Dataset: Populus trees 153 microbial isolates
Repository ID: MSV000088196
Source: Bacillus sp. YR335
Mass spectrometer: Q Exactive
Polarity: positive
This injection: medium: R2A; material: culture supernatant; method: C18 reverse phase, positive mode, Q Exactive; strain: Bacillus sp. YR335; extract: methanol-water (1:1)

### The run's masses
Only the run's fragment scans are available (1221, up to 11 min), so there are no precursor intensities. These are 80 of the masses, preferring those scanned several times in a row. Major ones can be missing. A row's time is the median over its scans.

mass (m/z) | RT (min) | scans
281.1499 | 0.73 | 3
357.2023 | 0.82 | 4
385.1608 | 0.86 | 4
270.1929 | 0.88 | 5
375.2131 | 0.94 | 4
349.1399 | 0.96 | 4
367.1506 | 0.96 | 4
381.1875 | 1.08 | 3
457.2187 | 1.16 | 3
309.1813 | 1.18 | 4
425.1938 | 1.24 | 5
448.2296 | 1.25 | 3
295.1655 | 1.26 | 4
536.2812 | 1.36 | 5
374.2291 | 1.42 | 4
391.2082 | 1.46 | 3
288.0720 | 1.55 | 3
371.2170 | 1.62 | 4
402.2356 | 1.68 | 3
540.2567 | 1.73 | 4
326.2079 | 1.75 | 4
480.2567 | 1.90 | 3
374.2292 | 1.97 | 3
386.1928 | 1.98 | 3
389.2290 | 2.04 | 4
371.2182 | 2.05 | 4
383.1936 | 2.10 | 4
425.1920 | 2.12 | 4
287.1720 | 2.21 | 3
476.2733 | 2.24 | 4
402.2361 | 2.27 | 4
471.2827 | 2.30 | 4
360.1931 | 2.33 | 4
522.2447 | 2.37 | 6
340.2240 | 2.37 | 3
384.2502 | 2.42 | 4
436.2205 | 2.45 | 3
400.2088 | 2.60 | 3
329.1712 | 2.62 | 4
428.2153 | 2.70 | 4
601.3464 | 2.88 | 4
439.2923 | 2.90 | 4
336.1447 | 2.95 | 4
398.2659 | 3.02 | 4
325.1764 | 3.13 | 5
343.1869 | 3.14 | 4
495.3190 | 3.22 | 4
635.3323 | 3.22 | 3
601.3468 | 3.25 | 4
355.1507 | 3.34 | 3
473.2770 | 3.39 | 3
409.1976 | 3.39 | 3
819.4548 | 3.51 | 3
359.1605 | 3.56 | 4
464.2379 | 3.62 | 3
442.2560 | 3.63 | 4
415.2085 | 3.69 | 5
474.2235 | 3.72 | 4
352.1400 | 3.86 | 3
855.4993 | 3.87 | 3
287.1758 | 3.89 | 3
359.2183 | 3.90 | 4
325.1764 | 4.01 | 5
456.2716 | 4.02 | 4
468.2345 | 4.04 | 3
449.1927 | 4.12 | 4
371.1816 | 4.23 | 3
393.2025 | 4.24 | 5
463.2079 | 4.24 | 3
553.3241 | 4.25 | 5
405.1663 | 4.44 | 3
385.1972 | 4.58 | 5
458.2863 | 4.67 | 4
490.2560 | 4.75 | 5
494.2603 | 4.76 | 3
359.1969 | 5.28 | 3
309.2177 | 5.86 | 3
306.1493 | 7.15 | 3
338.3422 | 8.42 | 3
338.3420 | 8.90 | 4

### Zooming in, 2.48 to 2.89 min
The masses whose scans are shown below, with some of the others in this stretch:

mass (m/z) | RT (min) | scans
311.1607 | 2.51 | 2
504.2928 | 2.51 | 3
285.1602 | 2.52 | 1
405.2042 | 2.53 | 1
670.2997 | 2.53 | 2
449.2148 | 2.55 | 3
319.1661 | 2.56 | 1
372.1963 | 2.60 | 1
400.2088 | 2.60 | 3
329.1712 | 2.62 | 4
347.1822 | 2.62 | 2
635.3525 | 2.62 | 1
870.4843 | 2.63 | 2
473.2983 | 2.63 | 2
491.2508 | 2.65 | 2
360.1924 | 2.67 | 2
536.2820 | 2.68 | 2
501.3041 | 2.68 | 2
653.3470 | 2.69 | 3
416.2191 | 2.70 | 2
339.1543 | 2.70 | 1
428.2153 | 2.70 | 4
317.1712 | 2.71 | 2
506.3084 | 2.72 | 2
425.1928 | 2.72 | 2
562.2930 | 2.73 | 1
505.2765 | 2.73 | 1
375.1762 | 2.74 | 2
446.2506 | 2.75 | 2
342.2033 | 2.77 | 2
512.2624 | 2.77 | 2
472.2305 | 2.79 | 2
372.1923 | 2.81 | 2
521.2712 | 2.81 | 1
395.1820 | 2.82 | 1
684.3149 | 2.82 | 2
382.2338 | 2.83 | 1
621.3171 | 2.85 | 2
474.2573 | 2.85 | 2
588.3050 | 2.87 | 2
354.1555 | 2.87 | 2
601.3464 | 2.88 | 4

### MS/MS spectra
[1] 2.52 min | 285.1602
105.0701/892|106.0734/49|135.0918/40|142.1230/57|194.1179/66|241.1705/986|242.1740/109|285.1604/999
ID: Ion formula C17H21N2O2+; adduct and structure open. Estimated probability 0.92.
Annotated peaks: 105.0701: C8H9+ | 135.0918: C8H11N2+ | 142.1230: C8H16NO+ | 194.1179: C11H16NO2+ | 241.1705: C16H21N2+ | 285.1604: precursor

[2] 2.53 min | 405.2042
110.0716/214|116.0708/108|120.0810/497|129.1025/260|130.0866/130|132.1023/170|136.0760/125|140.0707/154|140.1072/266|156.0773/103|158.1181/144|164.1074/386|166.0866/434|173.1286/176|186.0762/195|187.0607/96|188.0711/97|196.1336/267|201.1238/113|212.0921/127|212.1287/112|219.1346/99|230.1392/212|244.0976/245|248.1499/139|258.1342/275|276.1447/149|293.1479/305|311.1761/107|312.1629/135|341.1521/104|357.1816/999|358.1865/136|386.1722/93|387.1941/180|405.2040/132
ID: C21H29N2O6+; most likely C21H28N2O6 as [M+H]+. No structure assigned. Estimated probability 0.71.
Annotated peaks: 116.0708: C5H10NO2+ | 130.0866: C6H12NO2+ | 132.1023: C6H14NO2+ | 136.0760: C8H10NO+ | 140.0707: C7H10NO2+ | 140.1072: C8H14NO+ | 158.1181: C8H16NO2+ | 164.1074: C10H14NO+ | 166.0866: C9H12NO2+ | 173.1286: C8H17N2O2+ | 186.0762: C8H12NO4+ | 187.0607: C8H11O5+ | 188.0711: C11H10NO2+ | 196.1336: C11H18NO2+ | 201.1238: C9H17N2O3+ | 212.0921: C10H14NO4+ | 212.1287: C11H18NO3+ | 219.1346: C9H19N2O4+ | 230.1392: C11H20NO4+ | 244.0976: C14H14NO3+ | 248.1499: C11H22NO5+ | 258.1342: C12H20NO5+ | 276.1447: C12H22NO6+ | 311.1761: C19H23N2O2+ | 357.1816: C20H25N2O4+ | 405.2040: precursor

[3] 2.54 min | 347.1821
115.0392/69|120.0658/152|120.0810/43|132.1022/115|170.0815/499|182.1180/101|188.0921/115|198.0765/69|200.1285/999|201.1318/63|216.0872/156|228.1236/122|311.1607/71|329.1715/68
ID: C15H27N2O7+; most likely C15H26N2O7 as [M+H]+. No structure assigned. Estimated probability 1.00. Likely class: Carboxylic acids and derivatives.
Annotated peaks: 115.0392: C5H7O3+ | 132.1022: C6H14NO2+ | 170.0815: C8H12NO3+ | 182.1180: C10H16NO2+ | 188.0921: C8H14NO4+ | 198.0765: C9H12NO4+ | 200.1285: C10H18NO3+ | 216.0872: C9H14NO5+ | 228.1236: C11H18NO4+ | 311.1607: C15H23N2O5+ | 329.1715: C15H25N2O6+

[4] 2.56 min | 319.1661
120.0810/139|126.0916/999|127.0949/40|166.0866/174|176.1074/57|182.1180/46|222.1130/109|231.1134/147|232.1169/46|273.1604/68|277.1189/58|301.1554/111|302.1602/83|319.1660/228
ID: C17H23N2O4+; most likely C17H22N2O4 as [M+H]+. No structure assigned. Estimated probability 0.97. Likely class: Carboxylic acids and derivatives.
Annotated peaks: 126.0916: C7H12NO+ | 166.0866: C9H12NO2+ | 176.1074: C11H14NO+ | 182.1180: C10H16NO2+ | 222.1130: C12H16NO3+ | 231.1134: C13H15N2O2+ | 273.1604: C16H21N2O2+ | 277.1189: C14H17N2O4+ | 301.1554: C17H21N2O3+ | 319.1660: precursor

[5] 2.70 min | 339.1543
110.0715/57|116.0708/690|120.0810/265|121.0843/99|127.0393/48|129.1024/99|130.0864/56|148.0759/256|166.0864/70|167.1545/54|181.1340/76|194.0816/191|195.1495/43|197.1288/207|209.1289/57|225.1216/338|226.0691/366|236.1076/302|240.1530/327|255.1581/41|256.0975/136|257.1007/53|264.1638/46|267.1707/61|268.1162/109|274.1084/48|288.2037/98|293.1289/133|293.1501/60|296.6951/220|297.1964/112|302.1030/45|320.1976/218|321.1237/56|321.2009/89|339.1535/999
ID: C16H23N2O6+; most likely C16H22N2O6 as [M+H]+. No structure assigned. This scan alone may not settle the call. Estimated probability 0.78.
Annotated peaks: 116.0708: C5H10NO2+ | 127.0393: C6H7O3+ | 130.0864: C6H12NO2+ | 148.0759: C9H10NO+ | 166.0864: C9H12NO2+ | 167.1545: C10H19N2+ | 181.1340: C10H17N2O+ | 194.0816: C10H12NO3+ | 195.1495: C11H19N2O+ | 197.1288: C10H17N2O2+ | 209.1289: C11H17N2O2+ | 256.0975: C15H14NO3+ | 267.1707: C14H23N2O3+ | 274.1084: C15H16NO4+ | 293.1501: C15H21N2O4+ | 339.1535: precursor

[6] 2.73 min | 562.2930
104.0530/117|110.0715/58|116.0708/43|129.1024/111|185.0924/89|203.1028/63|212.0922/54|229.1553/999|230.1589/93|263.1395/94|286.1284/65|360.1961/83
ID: C24H44N5O8S+; most likely C24H43N5O8S as [M+H]+. No structure assigned. Estimated probability 0.84.
Annotated peaks: 104.0530: C4H10NS+ | 110.0715: C5H8N3+ | 116.0708: C5H10NO2+ | 185.0924: C8H13N2O3+ | 203.1028: C8H15N2O4+ | 212.0922: C10H14NO4+ | 229.1553: C11H21N2O3+ | 263.1395: C14H19N2O3+ | 286.1284: C13H20NO6+ | 360.1961: C16H30N3O4S+

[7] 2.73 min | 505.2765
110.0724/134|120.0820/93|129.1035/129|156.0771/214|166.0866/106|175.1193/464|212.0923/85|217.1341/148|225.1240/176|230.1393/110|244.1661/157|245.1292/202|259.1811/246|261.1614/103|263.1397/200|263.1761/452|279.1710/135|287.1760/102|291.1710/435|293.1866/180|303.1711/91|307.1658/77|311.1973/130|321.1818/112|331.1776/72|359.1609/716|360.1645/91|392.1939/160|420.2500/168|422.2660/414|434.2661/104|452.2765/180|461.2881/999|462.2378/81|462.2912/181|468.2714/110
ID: Best ion formula, uncertain: C24H37N6O6+. This scan alone may not settle the call. Estimated probability 0.74.
Annotated peaks: 156.0771: C6H10N3O2+ | 166.0866: C9H12NO2+ | 175.1193: C6H15N4O2+ | 217.1341: C13H17N2O+ | 225.1240: C11H17N2O3+ | 244.1661: C11H22N3O3+ | 245.1292: C14H17N2O2+ | 259.1811: C16H23N2O+ | 263.1397: C14H19N2O3+ | 263.1761: C15H23N2O2+ | 279.1710: C15H23N2O3+ | 287.1760: C17H23N2O2+ | 291.1710: C16H23N2O3+ | 293.1866: C16H25N2O3+ | 303.1711: C17H23N2O3+ | 307.1658: C16H23N2O4+ | 321.1818: C17H25N2O4+ | 331.1776: C17H23N4O3+ | 359.1609: C19H23N2O5+ | 392.1939: C18H26N5O5+ | 420.2500: C22H34N3O5+ | 422.2660: C22H36N3O5+ | 434.2661: C23H36N3O5+ | 461.2881: C23H37N6O4+

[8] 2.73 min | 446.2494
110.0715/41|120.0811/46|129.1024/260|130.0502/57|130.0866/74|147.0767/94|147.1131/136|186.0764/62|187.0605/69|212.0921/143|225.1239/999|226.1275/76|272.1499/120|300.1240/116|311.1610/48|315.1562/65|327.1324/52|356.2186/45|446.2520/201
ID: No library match. Candidate ion formulas, none certain: C20H36N3O8+, score 0.44. By mass alone: 147.1131 C6H15N2O2+, 147.0767 C5H11N2O3+, 130.0866 C6H12NO2+, 130.0502 C5H8NO3+.

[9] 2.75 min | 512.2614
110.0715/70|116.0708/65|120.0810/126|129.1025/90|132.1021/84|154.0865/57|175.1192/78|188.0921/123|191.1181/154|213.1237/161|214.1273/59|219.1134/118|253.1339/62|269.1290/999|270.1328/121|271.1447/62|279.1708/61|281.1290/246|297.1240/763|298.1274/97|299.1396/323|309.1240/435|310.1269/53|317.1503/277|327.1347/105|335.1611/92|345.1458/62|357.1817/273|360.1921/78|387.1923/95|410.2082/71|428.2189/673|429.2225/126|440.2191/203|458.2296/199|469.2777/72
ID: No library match. No confident formula. Precursor loses 3 H2O to 458.2296. By mass alone: 154.0865 C8H12NO2+, 132.1021 C6H14NO2+, 116.0708 C5H10NO2+, 110.0715 C5H8N3+.

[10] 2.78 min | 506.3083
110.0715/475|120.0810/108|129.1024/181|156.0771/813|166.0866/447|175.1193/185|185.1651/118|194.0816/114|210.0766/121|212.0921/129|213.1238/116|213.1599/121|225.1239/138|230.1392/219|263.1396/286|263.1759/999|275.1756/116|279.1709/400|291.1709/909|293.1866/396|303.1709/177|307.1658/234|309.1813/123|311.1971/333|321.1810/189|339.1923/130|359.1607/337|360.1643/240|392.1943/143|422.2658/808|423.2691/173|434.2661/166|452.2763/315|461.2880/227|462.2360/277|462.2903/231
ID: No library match. No confident formula. Precursor loses CH3NO to 461.2880, 3 H2O to 452.2763. By mass alone: 166.0866 C9H12NO2+, 156.0771 C6H10N3O2+, 110.0715 C5H8N3+.

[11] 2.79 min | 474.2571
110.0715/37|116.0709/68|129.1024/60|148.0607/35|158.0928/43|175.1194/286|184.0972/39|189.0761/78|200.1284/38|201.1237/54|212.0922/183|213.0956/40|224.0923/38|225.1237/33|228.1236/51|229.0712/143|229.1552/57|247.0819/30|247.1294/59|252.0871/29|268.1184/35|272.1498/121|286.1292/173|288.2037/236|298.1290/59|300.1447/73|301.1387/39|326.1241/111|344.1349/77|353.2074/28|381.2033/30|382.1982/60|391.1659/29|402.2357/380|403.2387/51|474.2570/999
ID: Best ion formula, uncertain: C20H36N5O8+. The call may need more than this one scan. Estimated probability 0.51.
Annotated peaks: 110.0715: C5H8N3+ | 116.0709: C5H10NO2+ | 148.0607: C5H10NO4+ | 158.0928: C6H12N3O2+ | 175.1194: C6H15N4O2+ | 184.0972: C9H14NO3+ | 189.0761: C8H13O5+ | 200.1284: C10H18NO3+ | 201.1237: C9H17N2O3+ | 212.0922: C10H14NO4+ | 225.1237: C11H17N2O3+ | 229.1552: C11H21N2O3+ | 247.1294: C10H19N2O5+ | 252.0871: C12H14NO5+ | 268.1184: C13H18NO5+ | 272.1498: C13H22NO5+ | 286.1292: C13H20NO6+ | 288.2037: C12H26N5O3+ | 298.1290: C14H20NO6+ | 300.1447: C14H22NO6+ | 326.1241: C15H20NO7+ | 344.1349: C15H22NO8+ | 353.2074: C18H29N2O5+ | 381.2033: C19H29N2O6+ | 382.1982: C18H28N3O6+ | 402.2357: C17H32N5O6+ | 474.2570: precursor

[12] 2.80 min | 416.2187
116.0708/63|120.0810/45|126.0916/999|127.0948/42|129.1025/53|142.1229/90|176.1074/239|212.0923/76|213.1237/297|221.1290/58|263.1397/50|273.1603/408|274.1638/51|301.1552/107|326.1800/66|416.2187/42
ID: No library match. Candidate ion formulas, none certain: C22H30N3O5+, score 0.48. By mass alone: 142.1229 C8H16NO+, 126.0916 C7H12NO+, 116.0708 C5H10NO2+.

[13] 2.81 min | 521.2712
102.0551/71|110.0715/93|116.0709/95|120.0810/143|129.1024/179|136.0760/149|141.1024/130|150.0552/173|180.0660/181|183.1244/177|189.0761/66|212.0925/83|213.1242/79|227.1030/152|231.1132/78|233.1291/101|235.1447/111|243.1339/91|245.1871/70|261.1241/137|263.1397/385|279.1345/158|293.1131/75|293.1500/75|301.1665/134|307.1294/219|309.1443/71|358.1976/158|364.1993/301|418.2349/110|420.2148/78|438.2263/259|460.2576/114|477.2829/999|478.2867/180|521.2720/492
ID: Best ion formula, uncertain: C23H41N2O11+. This scan alone may not settle the call. Estimated probability 0.68.
Annotated peaks: 102.0551: C4H8NO2+ | 116.0709: C5H10NO2+ | 136.0760: C8H10NO+ | 141.1024: C7H13N2O+ | 150.0552: C8H8NO2+ | 180.0660: C9H10NO3+ | 189.0761: C8H13O5+ | 212.0925: C10H14NO4+ | 213.1242: C10H17N2O3+ | 227.1030: C10H15N2O4+ | 231.1132: C13H15N2O2+ | 233.1291: C13H17N2O2+ | 235.1447: C13H19N2O2+ | 243.1339: C11H19N2O4+ | 245.1871: C12H25N2O3+ | 261.1241: C14H17N2O3+ | 263.1397: C14H19N2O3+ | 279.1345: C14H19N2O4+ | 358.1976: C18H30O7+• | 477.2829: C22H41N2O9+ | 521.2720: precursor

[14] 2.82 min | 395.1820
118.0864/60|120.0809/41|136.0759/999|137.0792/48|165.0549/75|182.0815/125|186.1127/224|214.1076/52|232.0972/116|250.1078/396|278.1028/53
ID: C19H27N2O7+; most likely C19H26N2O7 as [M+H]+. No structure assigned. Estimated probability 0.97. Likely class: Carboxylic acids and derivatives.
Annotated peaks: 118.0864: C5H12NO2+ | 136.0759: C8H10NO+ | 165.0549: C9H9O3+ | 182.0815: C9H12NO3+ | 186.1127: C9H16NO3+ | 214.1076: C10H16NO4+ | 232.0972: C13H14NO3+ | 250.1078: C13H16NO4+ | 278.1028: C14H16NO5+

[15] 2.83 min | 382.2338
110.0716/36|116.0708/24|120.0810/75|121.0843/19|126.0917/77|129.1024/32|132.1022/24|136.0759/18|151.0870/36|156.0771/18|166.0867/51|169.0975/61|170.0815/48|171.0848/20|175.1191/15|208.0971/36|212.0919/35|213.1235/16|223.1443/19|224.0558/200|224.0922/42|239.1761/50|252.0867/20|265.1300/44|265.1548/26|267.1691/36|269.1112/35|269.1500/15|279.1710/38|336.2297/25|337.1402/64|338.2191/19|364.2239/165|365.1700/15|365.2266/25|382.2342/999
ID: Best ion formula, uncertain: C19H32N3O5+. Estimated probability 0.84.
Chance of each structure for C19H31N3O5 [M+H]+: 0.07 CC(=O)N1CCC(NCC2OC3CC(CC(=O)NC4CC4)OC3C2O)CC1 | 0.03 COCc1cc(CC2CCC(O)C(CNC3CCN(C(C)=O)CC3)O2)no1 | 0.90 not listed
Annotated peaks: 110.0716: C5H8N3+ | 116.0708: C5H10NO2+ | 126.0917: C7H12NO+ | 132.1022: C6H14NO2+ | 136.0759: C8H10NO+ | 151.0870: C8H11N2O+ | 156.0771: C6H10N3O2+ | 166.0867: C9H12NO2+ | 169.0975: C8H13N2O2+ | 170.0815: C8H12NO3+ | 208.0971: C11H14NO3+ | 212.0919: C10H14NO4+ | 213.1235: C10H17N2O3+ | 223.1443: C12H19N2O2+ | 224.0558: C10H10NO5+ | 224.0922: C11H14NO4+ | 239.1761: C13H23N2O2+ | 252.0867: C12H14NO5+ | 265.1300: C14H19NO4+• | 265.1548: C14H21N2O3+ | 269.1500: C13H21N2O4+ | 279.1710: C15H23N2O3+ | 336.2297: C18H30N3O3+ | 364.2239: C19H30N3O4+ | 382.2342: precursor

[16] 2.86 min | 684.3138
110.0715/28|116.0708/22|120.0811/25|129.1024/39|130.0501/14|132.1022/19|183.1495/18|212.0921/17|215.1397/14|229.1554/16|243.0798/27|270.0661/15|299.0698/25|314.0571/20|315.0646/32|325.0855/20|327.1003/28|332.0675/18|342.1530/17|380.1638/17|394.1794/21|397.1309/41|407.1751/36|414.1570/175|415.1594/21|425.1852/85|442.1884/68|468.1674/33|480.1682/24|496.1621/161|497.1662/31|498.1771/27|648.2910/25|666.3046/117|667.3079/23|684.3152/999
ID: Level 4: C36H44ClF2N5O4 | [M+H]+.
Annotated peaks: 110.0715: C5H8N3+ | 116.0708: C5H10NO2+ | 130.0501: C5H8NO3+ | 132.1022: C6H14NO2+ | 183.1495: C10H19N2O+ | 212.0921: C10H14NO4+ | 215.1397: C10H19N2O3+ | 229.1554: C11H21N2O3+ | 327.1003: C17H16ClN4O+ | 342.1530: C18H18F2N5+ | 468.1674: C25H27ClN3O4+ | 480.1682: C26H27ClN3O4+ | 648.2910: C36H41ClF2N5O2+ | 666.3046: C36H43ClF2N5O3+ | 684.3152: precursor

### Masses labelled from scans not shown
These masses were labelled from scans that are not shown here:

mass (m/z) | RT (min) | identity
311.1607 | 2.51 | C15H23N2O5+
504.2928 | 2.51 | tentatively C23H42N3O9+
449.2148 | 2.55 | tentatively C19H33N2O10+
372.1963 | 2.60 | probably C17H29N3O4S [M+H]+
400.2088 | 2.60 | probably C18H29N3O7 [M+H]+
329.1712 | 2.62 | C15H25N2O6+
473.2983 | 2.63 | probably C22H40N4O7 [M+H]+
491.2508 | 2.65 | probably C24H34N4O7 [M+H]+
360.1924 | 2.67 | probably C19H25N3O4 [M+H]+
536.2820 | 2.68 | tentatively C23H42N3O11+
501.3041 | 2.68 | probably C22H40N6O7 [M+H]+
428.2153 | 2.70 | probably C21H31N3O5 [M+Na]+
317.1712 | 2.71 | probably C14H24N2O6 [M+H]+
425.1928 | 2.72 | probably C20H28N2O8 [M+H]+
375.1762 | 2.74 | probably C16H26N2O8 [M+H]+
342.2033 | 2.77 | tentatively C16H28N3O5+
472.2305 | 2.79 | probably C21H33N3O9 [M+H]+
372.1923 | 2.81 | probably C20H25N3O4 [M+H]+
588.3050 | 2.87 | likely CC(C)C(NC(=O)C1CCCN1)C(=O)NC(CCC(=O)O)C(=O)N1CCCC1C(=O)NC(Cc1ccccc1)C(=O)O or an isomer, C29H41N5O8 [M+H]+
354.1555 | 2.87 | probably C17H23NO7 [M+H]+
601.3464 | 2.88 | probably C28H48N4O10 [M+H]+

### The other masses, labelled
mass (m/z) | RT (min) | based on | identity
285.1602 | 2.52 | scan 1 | C17H21N2O2+
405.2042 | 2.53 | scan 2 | probably C21H28N2O6 [M+H]+
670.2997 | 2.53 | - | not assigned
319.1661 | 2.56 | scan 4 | probably C17H22N2O4 [M+H]+
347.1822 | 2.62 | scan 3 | probably C15H26N2O7 [M+H]+
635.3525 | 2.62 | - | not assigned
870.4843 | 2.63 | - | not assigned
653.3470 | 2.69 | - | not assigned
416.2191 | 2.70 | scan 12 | not assigned
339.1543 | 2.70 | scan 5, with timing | probably C16H22N2O6 [M+H]+, though it may just be [M+Na]+ of the molecule that gives 317.1712 (C14H24N2O6)
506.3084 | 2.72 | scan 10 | not assigned
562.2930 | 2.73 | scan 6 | probably C24H43N5O8S [M+H]+
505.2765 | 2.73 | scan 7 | tentatively C24H37N6O6+
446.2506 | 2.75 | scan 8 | not assigned
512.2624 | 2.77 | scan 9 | not assigned
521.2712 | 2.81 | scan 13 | tentatively C23H41N2O11+
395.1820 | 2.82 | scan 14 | probably C19H26N2O7 [M+H]+
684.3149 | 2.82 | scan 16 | probably C36H44ClF2N5O4 [M+H]+
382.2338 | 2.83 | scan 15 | tentatively C19H32N3O5+
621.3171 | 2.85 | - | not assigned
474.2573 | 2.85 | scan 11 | tentatively C20H36N5O8+